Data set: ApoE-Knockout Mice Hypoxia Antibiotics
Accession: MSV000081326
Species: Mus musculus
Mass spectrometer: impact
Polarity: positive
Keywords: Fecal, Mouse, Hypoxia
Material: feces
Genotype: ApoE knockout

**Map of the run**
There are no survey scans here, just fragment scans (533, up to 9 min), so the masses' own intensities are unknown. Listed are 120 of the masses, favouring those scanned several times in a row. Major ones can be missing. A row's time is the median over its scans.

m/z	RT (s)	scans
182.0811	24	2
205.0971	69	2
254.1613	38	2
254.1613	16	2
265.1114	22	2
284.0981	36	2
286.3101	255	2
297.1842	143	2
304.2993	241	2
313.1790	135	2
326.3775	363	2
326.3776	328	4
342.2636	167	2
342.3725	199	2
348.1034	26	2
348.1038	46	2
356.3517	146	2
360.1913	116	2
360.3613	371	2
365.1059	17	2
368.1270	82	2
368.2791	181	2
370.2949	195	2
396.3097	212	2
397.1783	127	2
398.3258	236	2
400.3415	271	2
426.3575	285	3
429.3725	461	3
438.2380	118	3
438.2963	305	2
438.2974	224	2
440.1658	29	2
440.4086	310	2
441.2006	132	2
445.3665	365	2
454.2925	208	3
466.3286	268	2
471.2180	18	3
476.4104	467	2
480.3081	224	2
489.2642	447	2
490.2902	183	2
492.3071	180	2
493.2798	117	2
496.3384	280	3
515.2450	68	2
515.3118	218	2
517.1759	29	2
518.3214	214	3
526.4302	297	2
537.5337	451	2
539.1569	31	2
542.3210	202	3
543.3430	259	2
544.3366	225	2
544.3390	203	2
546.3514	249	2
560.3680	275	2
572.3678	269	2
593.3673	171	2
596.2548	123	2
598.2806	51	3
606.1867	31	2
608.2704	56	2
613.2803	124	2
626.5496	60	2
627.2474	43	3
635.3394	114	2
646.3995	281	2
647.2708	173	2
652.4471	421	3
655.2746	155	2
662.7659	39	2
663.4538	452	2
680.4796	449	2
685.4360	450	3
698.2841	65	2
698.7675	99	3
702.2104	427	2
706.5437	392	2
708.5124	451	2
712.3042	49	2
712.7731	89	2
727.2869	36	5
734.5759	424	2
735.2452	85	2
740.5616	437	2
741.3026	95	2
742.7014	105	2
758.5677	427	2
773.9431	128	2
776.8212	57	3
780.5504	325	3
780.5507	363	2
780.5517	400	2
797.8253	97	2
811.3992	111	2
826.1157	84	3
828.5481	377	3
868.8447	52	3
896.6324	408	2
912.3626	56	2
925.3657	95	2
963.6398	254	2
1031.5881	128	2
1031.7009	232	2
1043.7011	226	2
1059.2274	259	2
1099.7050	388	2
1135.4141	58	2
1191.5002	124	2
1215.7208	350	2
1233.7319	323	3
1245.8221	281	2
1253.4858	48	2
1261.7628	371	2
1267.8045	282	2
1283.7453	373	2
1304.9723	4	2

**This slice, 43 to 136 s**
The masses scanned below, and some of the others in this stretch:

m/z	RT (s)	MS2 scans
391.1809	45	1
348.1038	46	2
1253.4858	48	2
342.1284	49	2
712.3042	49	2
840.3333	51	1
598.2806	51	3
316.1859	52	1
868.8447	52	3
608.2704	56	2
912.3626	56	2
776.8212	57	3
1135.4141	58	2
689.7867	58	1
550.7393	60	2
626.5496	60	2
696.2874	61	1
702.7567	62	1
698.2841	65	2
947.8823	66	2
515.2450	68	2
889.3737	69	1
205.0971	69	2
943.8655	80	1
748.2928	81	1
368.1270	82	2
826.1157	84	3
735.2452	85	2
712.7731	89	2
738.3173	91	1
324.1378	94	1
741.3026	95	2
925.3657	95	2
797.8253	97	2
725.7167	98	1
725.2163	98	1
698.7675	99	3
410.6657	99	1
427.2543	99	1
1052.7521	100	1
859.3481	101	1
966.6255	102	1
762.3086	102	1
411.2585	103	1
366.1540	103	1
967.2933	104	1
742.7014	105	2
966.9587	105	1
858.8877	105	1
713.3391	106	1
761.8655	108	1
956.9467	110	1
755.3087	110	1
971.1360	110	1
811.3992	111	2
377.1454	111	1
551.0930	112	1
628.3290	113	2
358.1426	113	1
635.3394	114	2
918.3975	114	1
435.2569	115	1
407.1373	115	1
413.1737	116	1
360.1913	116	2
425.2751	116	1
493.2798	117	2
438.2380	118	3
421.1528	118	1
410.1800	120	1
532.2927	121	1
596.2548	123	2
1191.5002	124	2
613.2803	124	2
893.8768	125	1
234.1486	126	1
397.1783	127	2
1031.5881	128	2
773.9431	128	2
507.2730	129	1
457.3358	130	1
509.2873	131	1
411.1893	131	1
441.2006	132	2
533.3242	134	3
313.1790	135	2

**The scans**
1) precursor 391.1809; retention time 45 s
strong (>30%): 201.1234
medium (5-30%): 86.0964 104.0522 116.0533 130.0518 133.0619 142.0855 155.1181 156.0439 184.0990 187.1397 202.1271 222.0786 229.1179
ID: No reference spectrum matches. Ranked ion formulas (unconfirmed): C17H32N2O4PS+ 0.10. By mass alone: 155.1181 C8H15N2O+, 142.0855 C7H12NO2+, 86.0964 C5H12N+. Commonly read as 86.0964 (leucine or isoleucine immonium), though other structures fit.

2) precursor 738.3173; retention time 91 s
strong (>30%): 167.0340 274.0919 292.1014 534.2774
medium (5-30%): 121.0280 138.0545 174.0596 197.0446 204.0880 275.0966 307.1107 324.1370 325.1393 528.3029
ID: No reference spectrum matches. Formula: undetermined. By mass alone: 138.0545 C7H8NO2+.

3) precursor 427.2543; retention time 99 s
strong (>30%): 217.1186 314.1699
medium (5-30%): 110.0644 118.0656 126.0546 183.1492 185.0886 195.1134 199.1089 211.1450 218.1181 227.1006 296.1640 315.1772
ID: Best ion formula, uncertain: C20H35N4O6+. Confidence 0.78.
Structure candidates for C20H34N4O6 [M+H]+, most likely first: CC(C)CC(N)C(=O)N1CCCC1C(=O)N1CCCC1C(=O)NC(C(=O)O)C(C)O (in silico), p=0.06 | CCC(C)C(N)C(=O)N1CCCC1C(=O)N1CCCC1C(=O)NC(C(=O)O)C(C)O (in silico), p=0.05 | none of these, p=0.89
Peaks: 118.0656 = C8H8N+ | 126.0546 = C6H8NO2+ | 183.1492 = C10H19N2O+ | 217.1186 = C9H17N2O4+ | 296.1640 = C19H22NO2+ | 314.1699 = C14H24N3O5+ | 315.1772 = C14H25N3O5+•

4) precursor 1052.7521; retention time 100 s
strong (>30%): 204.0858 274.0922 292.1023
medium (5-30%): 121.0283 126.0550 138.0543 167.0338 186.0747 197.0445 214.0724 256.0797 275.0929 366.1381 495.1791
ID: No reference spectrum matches. Formula: undetermined. By mass alone: 138.0543 C7H8NO2+, 126.0550 C6H8NO2+.

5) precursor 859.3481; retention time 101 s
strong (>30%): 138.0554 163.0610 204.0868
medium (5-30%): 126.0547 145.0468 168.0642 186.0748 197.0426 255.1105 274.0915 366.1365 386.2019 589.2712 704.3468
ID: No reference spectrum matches. Formula: undetermined. By mass alone: 126.0547 C6H8NO2+.

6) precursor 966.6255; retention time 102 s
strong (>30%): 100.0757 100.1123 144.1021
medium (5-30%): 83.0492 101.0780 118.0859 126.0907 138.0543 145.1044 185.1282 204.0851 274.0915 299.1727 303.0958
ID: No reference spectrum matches. Formula: undetermined. By mass alone: 144.1021 C7H14NO2+, 138.0543 C7H8NO2+, 126.0907 C7H12NO+, 118.0859 C5H12NO2+, 100.1123 C6H14N+, 100.0757 C5H10NO+, 83.0492 C5H7O+.

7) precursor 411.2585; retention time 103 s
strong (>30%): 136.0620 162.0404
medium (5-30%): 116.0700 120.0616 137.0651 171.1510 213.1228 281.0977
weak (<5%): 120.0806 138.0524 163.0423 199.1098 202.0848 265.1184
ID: Tentatively CC(C)C(N)C(=O)NC(C(=O)N1CCCC1C(=O)N1CCCC1C(=O)O)C(C)C or a related isomer (C20H34N4O5, [M+H]+). Confidence 0.61.
Peaks: 116.0700 = C5H10NO2+ | 136.0620 = C7H8N2O+• | 213.1228 = C10H17N2O3+

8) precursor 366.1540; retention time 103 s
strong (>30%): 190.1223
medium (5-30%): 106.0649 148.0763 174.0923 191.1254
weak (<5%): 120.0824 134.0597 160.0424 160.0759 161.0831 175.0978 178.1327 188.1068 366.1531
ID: C18H24NO7+; most likely C18H23NO7 as [M+H]+. No structure assigned. Confidence 0.70.
Structure candidates for C18H23NO7 [M+H]+, most likely first: CC(C)CC1=CC2C(OC(=O)C3OC(O)(CO)C(O)C3O)=CN=C2C=C1, p=0.11 | none of these, p=0.89
Peaks: 106.0649 = C7H8N+ | 190.1223 = C12H16NO+ | 366.1531 = C18H24NO7+ (precursor)

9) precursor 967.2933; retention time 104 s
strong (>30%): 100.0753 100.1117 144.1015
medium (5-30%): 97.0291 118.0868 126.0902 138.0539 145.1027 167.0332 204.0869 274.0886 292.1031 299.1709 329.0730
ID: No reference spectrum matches. Formula: undetermined. By mass alone: 144.1015 C7H14NO2+, 100.1117 C6H14N+, 100.0753 C5H10NO+.

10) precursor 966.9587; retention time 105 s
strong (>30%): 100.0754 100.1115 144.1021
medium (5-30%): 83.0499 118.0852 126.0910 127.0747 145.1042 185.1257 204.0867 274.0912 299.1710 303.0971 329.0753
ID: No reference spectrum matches. Formula: undetermined. By mass alone: 144.1021 C7H14NO2+, 127.0747 C7H11O2+, 126.0910 C7H12NO+, 100.1115 C6H14N+, 100.0754 C5H10NO+.

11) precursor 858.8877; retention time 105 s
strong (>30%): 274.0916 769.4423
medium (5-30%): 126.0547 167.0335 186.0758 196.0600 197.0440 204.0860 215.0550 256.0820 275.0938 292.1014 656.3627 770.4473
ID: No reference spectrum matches. Formula: undetermined. By mass alone: 126.0547 C6H8NO2+.

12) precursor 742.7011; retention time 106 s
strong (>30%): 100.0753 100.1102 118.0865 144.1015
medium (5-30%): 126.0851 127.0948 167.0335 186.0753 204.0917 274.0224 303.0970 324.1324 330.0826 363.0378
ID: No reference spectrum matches. Formula: undetermined. By mass alone: 144.1015 C7H14NO2+, 118.0865 C5H12NO2+, 100.0753 C5H10NO+.

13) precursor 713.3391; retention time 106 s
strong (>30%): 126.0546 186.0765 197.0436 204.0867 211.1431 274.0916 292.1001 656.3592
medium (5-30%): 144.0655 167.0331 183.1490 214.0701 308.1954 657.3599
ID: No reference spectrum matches. Formula: undetermined. By mass alone: 144.0655 C6H10NO3+, 126.0546 C6H8NO2+.

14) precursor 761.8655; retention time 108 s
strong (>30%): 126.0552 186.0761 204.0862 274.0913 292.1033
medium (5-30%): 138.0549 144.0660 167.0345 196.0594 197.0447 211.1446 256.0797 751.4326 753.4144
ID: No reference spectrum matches. Formula: undetermined. By mass alone: 138.0549 C7H8NO2+, 126.0552 C6H8NO2+.

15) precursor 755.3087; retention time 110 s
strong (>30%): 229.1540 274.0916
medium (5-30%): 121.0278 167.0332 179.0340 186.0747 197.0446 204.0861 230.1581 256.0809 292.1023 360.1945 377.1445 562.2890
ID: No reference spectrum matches. Formula: undetermined.

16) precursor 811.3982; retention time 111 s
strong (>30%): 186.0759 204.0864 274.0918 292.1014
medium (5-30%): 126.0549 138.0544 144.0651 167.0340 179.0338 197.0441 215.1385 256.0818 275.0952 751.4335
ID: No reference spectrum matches. Formula: undetermined. By mass alone: 144.0651 C6H10NO3+, 138.0544 C7H8NO2+, 126.0549 C6H8NO2+.

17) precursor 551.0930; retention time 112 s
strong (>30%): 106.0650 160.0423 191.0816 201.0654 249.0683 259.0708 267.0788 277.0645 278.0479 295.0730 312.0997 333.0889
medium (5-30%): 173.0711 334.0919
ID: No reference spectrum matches. Formula: undetermined. By mass alone: 106.0650 C7H8N+.

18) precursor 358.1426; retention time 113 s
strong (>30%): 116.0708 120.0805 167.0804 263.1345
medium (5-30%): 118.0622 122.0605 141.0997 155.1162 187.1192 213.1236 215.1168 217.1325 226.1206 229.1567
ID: Best ion formula, uncertain: C15H24N3O5S+. A better scan would help confirm this. Confidence 0.78.
Structure candidates for C15H23N3O5S [M+H]+, most likely first: CSCCC(NC(=O)C1CCC(=O)N1)C(=O)N1CCCC1C(=O)O (in silico), p=0.08 | Mullinamide B, CSCCC1NC(=O)C2CCCN2C(=O)C(CCC(=O)O)NC1=O, p=0.04 | none of these, p=0.88
Peaks: 116.0708 = C5H10NO2+ | 120.0805 = C8H10N+ | 122.0605 = C7H8NO+ | 167.0804 = C8H11N2O2+ | 213.1236 = C10H17N2O3+ | 215.1168 = C13H15N2O+ | 217.1325 = C13H17N2O+ | 226.1206 = C7H20N3O3S+ | 229.1567 = C14H19N3+•

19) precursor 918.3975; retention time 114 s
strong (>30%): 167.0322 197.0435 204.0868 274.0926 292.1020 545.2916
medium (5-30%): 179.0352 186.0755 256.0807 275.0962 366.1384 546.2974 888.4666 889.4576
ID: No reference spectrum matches. Formula: undetermined.

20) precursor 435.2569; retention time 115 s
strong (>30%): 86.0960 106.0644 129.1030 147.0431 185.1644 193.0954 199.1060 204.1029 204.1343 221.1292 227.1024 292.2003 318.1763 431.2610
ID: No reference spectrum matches. Formula: undetermined. By mass alone: 106.0644 C7H8N+, 86.0960 C5H12N+. Commonly read as 86.0960 (leucine or isoleucine immonium), though other structures fit.

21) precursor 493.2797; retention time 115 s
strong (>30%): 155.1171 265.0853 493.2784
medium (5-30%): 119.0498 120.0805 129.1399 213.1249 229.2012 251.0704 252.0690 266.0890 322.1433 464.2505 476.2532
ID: Tentatively O=C1C2c3cc(ccc3OC2c2ccc(O)cc2)C2CC(O)=NCCCN1CCCCNCCCN2 or a related isomer (C28H36N4O4, [M+H]+). Confidence 0.51.
Structure candidates for C28H36N4O4 [M+H]+, most likely first: O=C1C2c3cc(ccc3OC2c2ccc(O)cc2)C2CC(O)=NCCCN1CCCCNCCCN2, p=0.35 | O=C1CC2NCCCNCCCCN(CCCN1)C(=O)C=Cc1ccc(O)c(c1)Oc1ccc2cc1, p=0.12 | O=C1CC2NCCCNCCCCN(CCCN1)C(=O)C1c3c(cccc32)OC1c1ccc(O)cc1, p=0.11 | O=C1CC2NCCCCNCCCN(CCCN1)C(=O)C1c3cc2ccc3OC1c1ccc(O)cc1, p=0.06 | none of these, p=0.36
Peaks: 119.0498 = C8H7O+ | 120.0805 = C8H10N+ | 155.1171 = C8H15N2O+ | 213.1249 = C13H15N3+• | 229.2012 = C11H25N4O+ | 251.0704 = C16H11O3+ | 265.0853 = C17H13O3+ | 322.1433 = C20H20NO3+ | 476.2532 = C28H34N3O4+ (NH3 lost) | 493.2784 = C28H37N4O4+ (precursor)

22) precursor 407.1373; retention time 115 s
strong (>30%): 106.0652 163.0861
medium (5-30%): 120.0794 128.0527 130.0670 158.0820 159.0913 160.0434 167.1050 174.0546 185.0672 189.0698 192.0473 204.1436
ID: Best ion formula, uncertain: C18H23N4O5S+. Confidence 0.59.
Structure candidates for C18H22N4O5S [M+H]+, most likely first: CNC(=O)NC(C(=O)NC1C(=O)N2C1SC(C)(C)C2C(=O)O)c1ccccc1, p=0.15 | CC1(C)SC2C(NC(=O)C(NC(=O)CN)c3ccccc3)C(=O)N2C1C(=O)O, p=0.03 | none of these, p=0.82
Peaks: 106.0652 = C7H8N+ | 128.0527 = C6H10NS+ | 159.0913 = C10H11N2+ | 163.0861 = C9H11N2O+ | 167.1050 = C8H13N3O+• | 174.0546 = C10H8NO2+ | 185.0672 = C6H9N4O3+ | 189.0698 = C15H9+ | 192.0473 = C10H10NOS+

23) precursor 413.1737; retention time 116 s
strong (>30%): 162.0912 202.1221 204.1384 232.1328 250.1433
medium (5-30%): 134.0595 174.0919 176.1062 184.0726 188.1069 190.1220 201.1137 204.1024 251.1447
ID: Best ion formula, uncertain: C19H29N2O6S+. A better scan would help confirm this. Confidence 0.78.
Peaks: 134.0595 = C8H8NO+ | 162.0912 = C10H12NO+ | 176.1062 = C11H14NO+ | 188.1069 = C12H14NO+ | 190.1220 = C12H16NO+ | 201.1137 = C13H15NO+• | 202.1221 = C13H16NO+ | 204.1384 = C13H18NO+ | 232.1328 = C14H18NO2+ | 250.1433 = C14H20NO3+

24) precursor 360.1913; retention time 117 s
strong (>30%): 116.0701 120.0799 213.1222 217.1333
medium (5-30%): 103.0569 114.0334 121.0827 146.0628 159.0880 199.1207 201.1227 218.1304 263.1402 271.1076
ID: C19H26N3O4+; most likely C19H25N3O4 as [M+H]+. No structure assigned. Confidence 0.77.
Structure candidates for C19H25N3O4 [M+H]+, most likely first: Phe-Pro-Pro, NC(Cc1ccccc1)C(=O)N1CCCC1C(=O)N1CCCC1C(=O)O, p=0.34 | Pro-Phe-Pro, O=C(NC(Cc1ccccc1)C(=O)N1CCCC1C(=O)O)C1CCCN1, p=0.18 | none of these, p=0.48
Peaks: 116.0701 = C5H10NO2+ | 120.0799 = C8H10N+ | 201.1227 = C9H17N2O3+ | 213.1222 = C10H17N2O3+ | 217.1333 = C13H17N2O+ | 218.1304 = C14H18O2+• | 263.1402 = C17H17N3+• | 271.1076 = C15H15N2O3+ (C4H11NO lost)

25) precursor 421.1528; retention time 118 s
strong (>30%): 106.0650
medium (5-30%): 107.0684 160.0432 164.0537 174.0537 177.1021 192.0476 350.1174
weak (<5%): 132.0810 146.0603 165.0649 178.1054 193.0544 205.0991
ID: Tentatively CC(N)C(=O)NC(C(=O)NC1C(=O)N2C1SC(C)(C)C2C(=O)O)c1ccccc1 or a related isomer (C19H24N4O5S, [M+H]+). Confidence 0.60.
Peaks: 106.0650 = C7H8N+ | 132.0810 = C9H10N+ | 160.0432 = C6H10NO2S+ | 174.0537 = C10H8NO2+ | 177.1021 = C10H13N2O+ | 192.0476 = C10H10NOS+

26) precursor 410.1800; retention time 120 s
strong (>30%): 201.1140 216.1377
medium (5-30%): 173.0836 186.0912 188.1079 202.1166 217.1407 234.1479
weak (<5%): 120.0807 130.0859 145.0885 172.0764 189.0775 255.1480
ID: Best ion formula, uncertain: C20H28NO8+. A better scan would help confirm this. Confidence 0.71.
Peaks: 120.0807 = C8H10N+ | 130.0859 = C6H12NO2+ | 186.0912 = C12H12NO+ | 201.1140 = C13H15NO+• | 216.1377 = C14H18NO+ | 234.1479 = C14H20NO2+

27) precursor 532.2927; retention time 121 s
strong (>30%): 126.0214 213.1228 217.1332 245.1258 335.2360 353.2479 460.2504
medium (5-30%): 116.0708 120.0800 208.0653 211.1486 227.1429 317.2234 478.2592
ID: C26H46NO8S+; most likely C26H45NO8S as [M+H]+. No structure assigned.

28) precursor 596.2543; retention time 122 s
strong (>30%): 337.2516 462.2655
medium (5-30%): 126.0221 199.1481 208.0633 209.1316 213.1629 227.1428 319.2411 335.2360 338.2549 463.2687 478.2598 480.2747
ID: Composition C26H46NO10S2+; not identified further.

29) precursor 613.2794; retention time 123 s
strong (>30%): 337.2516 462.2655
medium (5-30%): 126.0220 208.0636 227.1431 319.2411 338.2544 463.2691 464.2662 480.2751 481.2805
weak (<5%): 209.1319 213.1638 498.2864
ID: Composition C26H49N2O10S2+; not identified further.

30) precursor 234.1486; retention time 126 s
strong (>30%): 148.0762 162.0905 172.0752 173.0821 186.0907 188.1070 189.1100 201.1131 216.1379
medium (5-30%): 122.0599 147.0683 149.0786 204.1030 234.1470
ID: Composition C14H20NO2+; not identified further. Confidence 0.96.
Structure candidates for C14H19NO2 [M+H]+, most likely first: 6,8-dimethoxy-2,2,4-trimethyl-1H-quinoline, COc1cc(OC)c2c(c1)C(C)=CC(C)(C)N2, p=0.05 | 5-ethyl-7-(1-hydroxypropyl)-3-methyl-1,3-dihydroindol-2-one, CCc1cc(C(O)CC)c2c(c1)C(C)C(=O)N2, p=0.05 | 1-Methyl-6,7-diethoxy-3,4-dihydroisoquinoline, CCOc1cc2c(cc1OCC)C(C)=NCC2, p=0.04 | none of these, p=0.86
Peaks: 122.0599 = C7H8NO+ | 147.0683 = C9H9NO+• | 148.0762 = C9H10NO+ (C5H10O lost) | 162.0905 = C10H12NO+ (C4H8O lost) | 172.0752 = C11H10NO+ | 173.0821 = C11H11NO+• | 186.0907 = C12H12NO+ | 188.1070 = C12H14NO+ (C2H6O lost) | 216.1379 = C14H18NO+ (H2O lost) | 234.1470 = C14H20NO2+ (precursor)

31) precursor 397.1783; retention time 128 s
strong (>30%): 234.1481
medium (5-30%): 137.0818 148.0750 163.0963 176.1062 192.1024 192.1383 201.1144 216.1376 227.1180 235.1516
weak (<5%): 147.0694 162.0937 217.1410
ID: Best ion formula, uncertain: C19H29N2O5S+. Confidence 0.56.
Peaks: 148.0750 = C9H10NO+ | 162.0937 = C7H16NOS+ | 163.0963 = C7H15O4+ | 176.1062 = C11H14NO+ | 192.1383 = C12H18NO+ | 216.1376 = C14H18NO+ | 227.1180 = C14H15N2O+ | 234.1481 = C14H20NO2+

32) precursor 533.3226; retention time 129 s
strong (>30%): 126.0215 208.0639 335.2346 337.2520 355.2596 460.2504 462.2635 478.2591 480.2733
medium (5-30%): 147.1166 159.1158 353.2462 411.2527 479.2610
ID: Tentatively taurohyocholic acid, CC(CCC(=O)NCCS(=O)(=O)O)C1CCC2C3C(O)C(O)C4CC(O)CCC4(C)C3CCC12C or a related isomer (C26H45NO7S, [M+NH4]+). A better scan would help confirm this. Confidence 0.57.
Structure candidates for C26H45NO7S [M+NH4]+, most likely first: taurohyocholic acid, CC(CCC(=O)NCCS(=O)(=O)O)C1CCC2C3C(O)C(O)C4CC(O)CCC4(C)C3CCC12C, p=0.23 | CC(CCC(=O)NCCS(=O)(=O)O)C1CCC2C3(O)CCC4CC(O)CCC4(C)C3CC(O)C12C, p=0.08 | CC(CCC(=O)NCCS(=O)(=O)O)C1CCC2(O)C3C(O)CC4CC(O)CCC4(C)C3CCC12C, p=0.04 | CC(CCC(=O)NCCS(=O)(=O)O)C1CCC2C3C(O)CC4CC(O)CCC4(C)C3(O)CCC12C, p=0.03 | none of these, p=0.62
Peaks: 126.0215 = C2H8NO3S+ | 147.1166 = C11H15+ | 159.1158 = C12H15+ | 208.0639 = C7H14NO4S+ | 335.2346 = C16H35N2O3S+

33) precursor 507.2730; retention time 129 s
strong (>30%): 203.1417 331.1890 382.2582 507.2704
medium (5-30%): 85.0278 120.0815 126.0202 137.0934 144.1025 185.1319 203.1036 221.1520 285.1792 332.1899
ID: Best ion formula, uncertain: C23H43N2O8S+. Confidence 0.58.
Structure candidates for C23H42N2O8S [M+H]+, most likely first: C[N+](C)(C)CC(CC(=O)[O-])OC(=O)CCCCCCCC=CCCCC(=O)NCCS(=O)(=O)O (in silico), p=0.16 | none of these, p=0.84
Peaks: 85.0278 = C4H5O2+ | 120.0815 = C8H10N+ | 144.1025 = C7H14NO2+ | 185.1319 = C14H17+ | 203.1417 = C14H19O+ | 285.1792 = C14H25N2O4+ | 331.1890 = C20H27O4+ | 382.2582 = C21H36NO5+ | 507.2704 = C23H43N2O8S+ (precursor)

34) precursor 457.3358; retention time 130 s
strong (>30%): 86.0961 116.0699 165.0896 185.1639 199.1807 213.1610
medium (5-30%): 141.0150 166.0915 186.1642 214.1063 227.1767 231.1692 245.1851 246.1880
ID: C23H45N4O5+; most likely C23H44N4O5 as [M+H]+. No structure assigned. Confidence 0.75.
Peaks: 86.0961 = C5H12N+ | 116.0699 = C5H10NO2+ | 185.1639 = C10H21N2O+ | 199.1807 = C11H23N2O+ | 214.1063 = C10H16NO4+ | 231.1692 = C11H23N2O3+ | 245.1851 = C12H25N2O3+

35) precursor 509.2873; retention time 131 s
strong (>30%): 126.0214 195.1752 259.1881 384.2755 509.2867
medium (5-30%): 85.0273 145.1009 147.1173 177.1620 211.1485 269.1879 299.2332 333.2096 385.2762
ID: C23H45N2O8S+; most likely C23H44N2O8S as [M+H]+. No structure assigned. Confidence 0.87. Class: Fatty Acyls. A better scan would help confirm this.
Structure candidates for C23H44N2O8S [M+H]+, most likely first: C[N+](C)(C)CC(CC(=O)[O-])OC(=O)CCCCCCCCCCCCC(=O)NCCS(=O)(=O)O (in silico), p=0.18 | none of these, p=0.82
Peaks: 85.0273 = C4H5O2+ | 126.0214 = C2H8NO3S+ | 145.1009 = C11H13+ | 147.1173 = C11H15+ | 211.1485 = C16H19+ | 299.2332 = C16H31N2O3+ | 333.2096 = C17H33O4S+ | 509.2867 = C23H45N2O8S+ (precursor)

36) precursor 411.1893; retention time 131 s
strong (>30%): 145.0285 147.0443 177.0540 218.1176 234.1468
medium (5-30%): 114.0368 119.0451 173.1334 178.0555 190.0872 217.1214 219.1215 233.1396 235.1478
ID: C23H27N2O5+; most likely C23H26N2O5 as [M+H]+. No structure assigned. Confidence 0.80.
Structure candidates for C23H26N2O5 [M+H]+, most likely first: COc1cc(C=CC(=O)NCCCCNC(=O)C=Cc2ccc(O)cc2)ccc1O, p=0.51 | Coumaroyl feruloylputrescine, COc1cc(C=CC(=O)N(CCCCN)C(=O)C=Cc2ccc(O)cc2)ccc1O, p=0.03 | none of these, p=0.46
Peaks: 119.0451 = C3H7N2O3+ | 145.0285 = C9H5O2+ | 147.0443 = C9H7O2+ | 177.0540 = C10H9O3+ | 217.1214 = C14H17O2+ | 218.1176 = C13H16NO2+

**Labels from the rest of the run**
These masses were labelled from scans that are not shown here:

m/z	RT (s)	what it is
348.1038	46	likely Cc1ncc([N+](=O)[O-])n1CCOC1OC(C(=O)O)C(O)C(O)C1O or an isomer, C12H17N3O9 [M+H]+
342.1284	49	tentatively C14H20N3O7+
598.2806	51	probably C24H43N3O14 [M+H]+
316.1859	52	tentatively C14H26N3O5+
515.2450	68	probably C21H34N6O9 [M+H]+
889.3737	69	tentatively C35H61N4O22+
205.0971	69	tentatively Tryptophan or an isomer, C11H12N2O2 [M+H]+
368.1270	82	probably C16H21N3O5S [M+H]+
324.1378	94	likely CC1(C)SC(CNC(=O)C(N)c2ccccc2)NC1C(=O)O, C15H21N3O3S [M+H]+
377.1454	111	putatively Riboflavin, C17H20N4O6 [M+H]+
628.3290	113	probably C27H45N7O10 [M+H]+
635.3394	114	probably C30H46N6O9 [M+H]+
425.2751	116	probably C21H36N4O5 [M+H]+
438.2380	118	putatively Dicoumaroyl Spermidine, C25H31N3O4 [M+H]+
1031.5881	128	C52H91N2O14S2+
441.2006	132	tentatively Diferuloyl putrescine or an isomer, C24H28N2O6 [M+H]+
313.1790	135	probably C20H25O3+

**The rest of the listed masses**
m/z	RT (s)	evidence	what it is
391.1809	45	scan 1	unknown
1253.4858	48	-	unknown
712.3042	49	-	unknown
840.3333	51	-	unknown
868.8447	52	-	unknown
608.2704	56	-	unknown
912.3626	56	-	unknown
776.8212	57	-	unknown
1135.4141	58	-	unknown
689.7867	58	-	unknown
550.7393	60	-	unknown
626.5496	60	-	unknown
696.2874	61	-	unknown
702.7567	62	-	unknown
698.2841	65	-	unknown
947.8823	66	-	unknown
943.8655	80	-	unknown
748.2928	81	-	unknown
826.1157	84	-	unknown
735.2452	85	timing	probably [2M+H]+ of the molecule that gives 368.1270 (C16H21N3O5S)
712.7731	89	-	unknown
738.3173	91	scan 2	unknown
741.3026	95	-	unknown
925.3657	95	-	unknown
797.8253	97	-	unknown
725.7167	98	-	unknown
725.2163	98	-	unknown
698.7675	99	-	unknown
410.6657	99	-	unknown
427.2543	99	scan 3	tentatively C20H35N4O6+
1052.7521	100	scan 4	unknown
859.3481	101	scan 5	unknown
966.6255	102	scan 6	unknown
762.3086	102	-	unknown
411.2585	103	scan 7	tentatively CC(C)C(N)C(=O)NC(C(=O)N1CCCC1C(=O)N1CCCC1C(=O)O)C(C)C or an isomer, C20H34N4O5 [M+H]+
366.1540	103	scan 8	probably C18H23NO7 [M+H]+
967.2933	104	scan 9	unknown
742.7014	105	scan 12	unknown
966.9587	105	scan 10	unknown
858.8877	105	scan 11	unknown
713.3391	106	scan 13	unknown
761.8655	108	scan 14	unknown
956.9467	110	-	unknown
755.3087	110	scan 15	unknown
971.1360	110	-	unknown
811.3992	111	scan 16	unknown
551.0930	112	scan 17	unknown
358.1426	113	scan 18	tentatively C15H24N3O5S+
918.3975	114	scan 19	unknown
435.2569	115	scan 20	unknown
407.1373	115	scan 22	tentatively C18H23N4O5S+
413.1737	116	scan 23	tentatively C19H29N2O6S+
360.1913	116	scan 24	probably C19H25N3O4 [M+H]+
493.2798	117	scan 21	tentatively O=C1C2c3cc(ccc3OC2c2ccc(O)cc2)C2CC(O)=NCCCN1CCCCNCCCN2 or an isomer, C28H36N4O4 [M+H]+
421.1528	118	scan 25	tentatively CC(N)C(=O)NC(C(=O)NC1C(=O)N2C1SC(C)(C)C2C(=O)O)c1ccccc1 or an isomer, C19H24N4O5S [M+H]+
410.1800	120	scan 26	tentatively C20H28NO8+
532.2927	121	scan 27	probably C26H45NO8S [M+H]+
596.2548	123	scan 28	probably C26H46NO10S2+
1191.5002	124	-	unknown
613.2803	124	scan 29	probably C26H49N2O10S2+
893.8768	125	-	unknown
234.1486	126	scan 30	C14H20NO2+
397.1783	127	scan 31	tentatively C19H29N2O5S+
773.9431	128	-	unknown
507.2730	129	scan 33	tentatively C23H43N2O8S+
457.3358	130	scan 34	probably C23H44N4O5 [M+H]+
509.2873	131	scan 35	probably C23H44N2O8S [M+H]+
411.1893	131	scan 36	probably C23H26N2O5 [M+H]+
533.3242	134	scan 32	tentatively taurohyocholic acid or an isomer, C26H45NO7S [M+NH4]+

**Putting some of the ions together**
- At 82 s, 2 masses probably come from one molecule, C16H21N3O5S: 368.1270 [M+H]+ and 735.2452 [2M+H]+.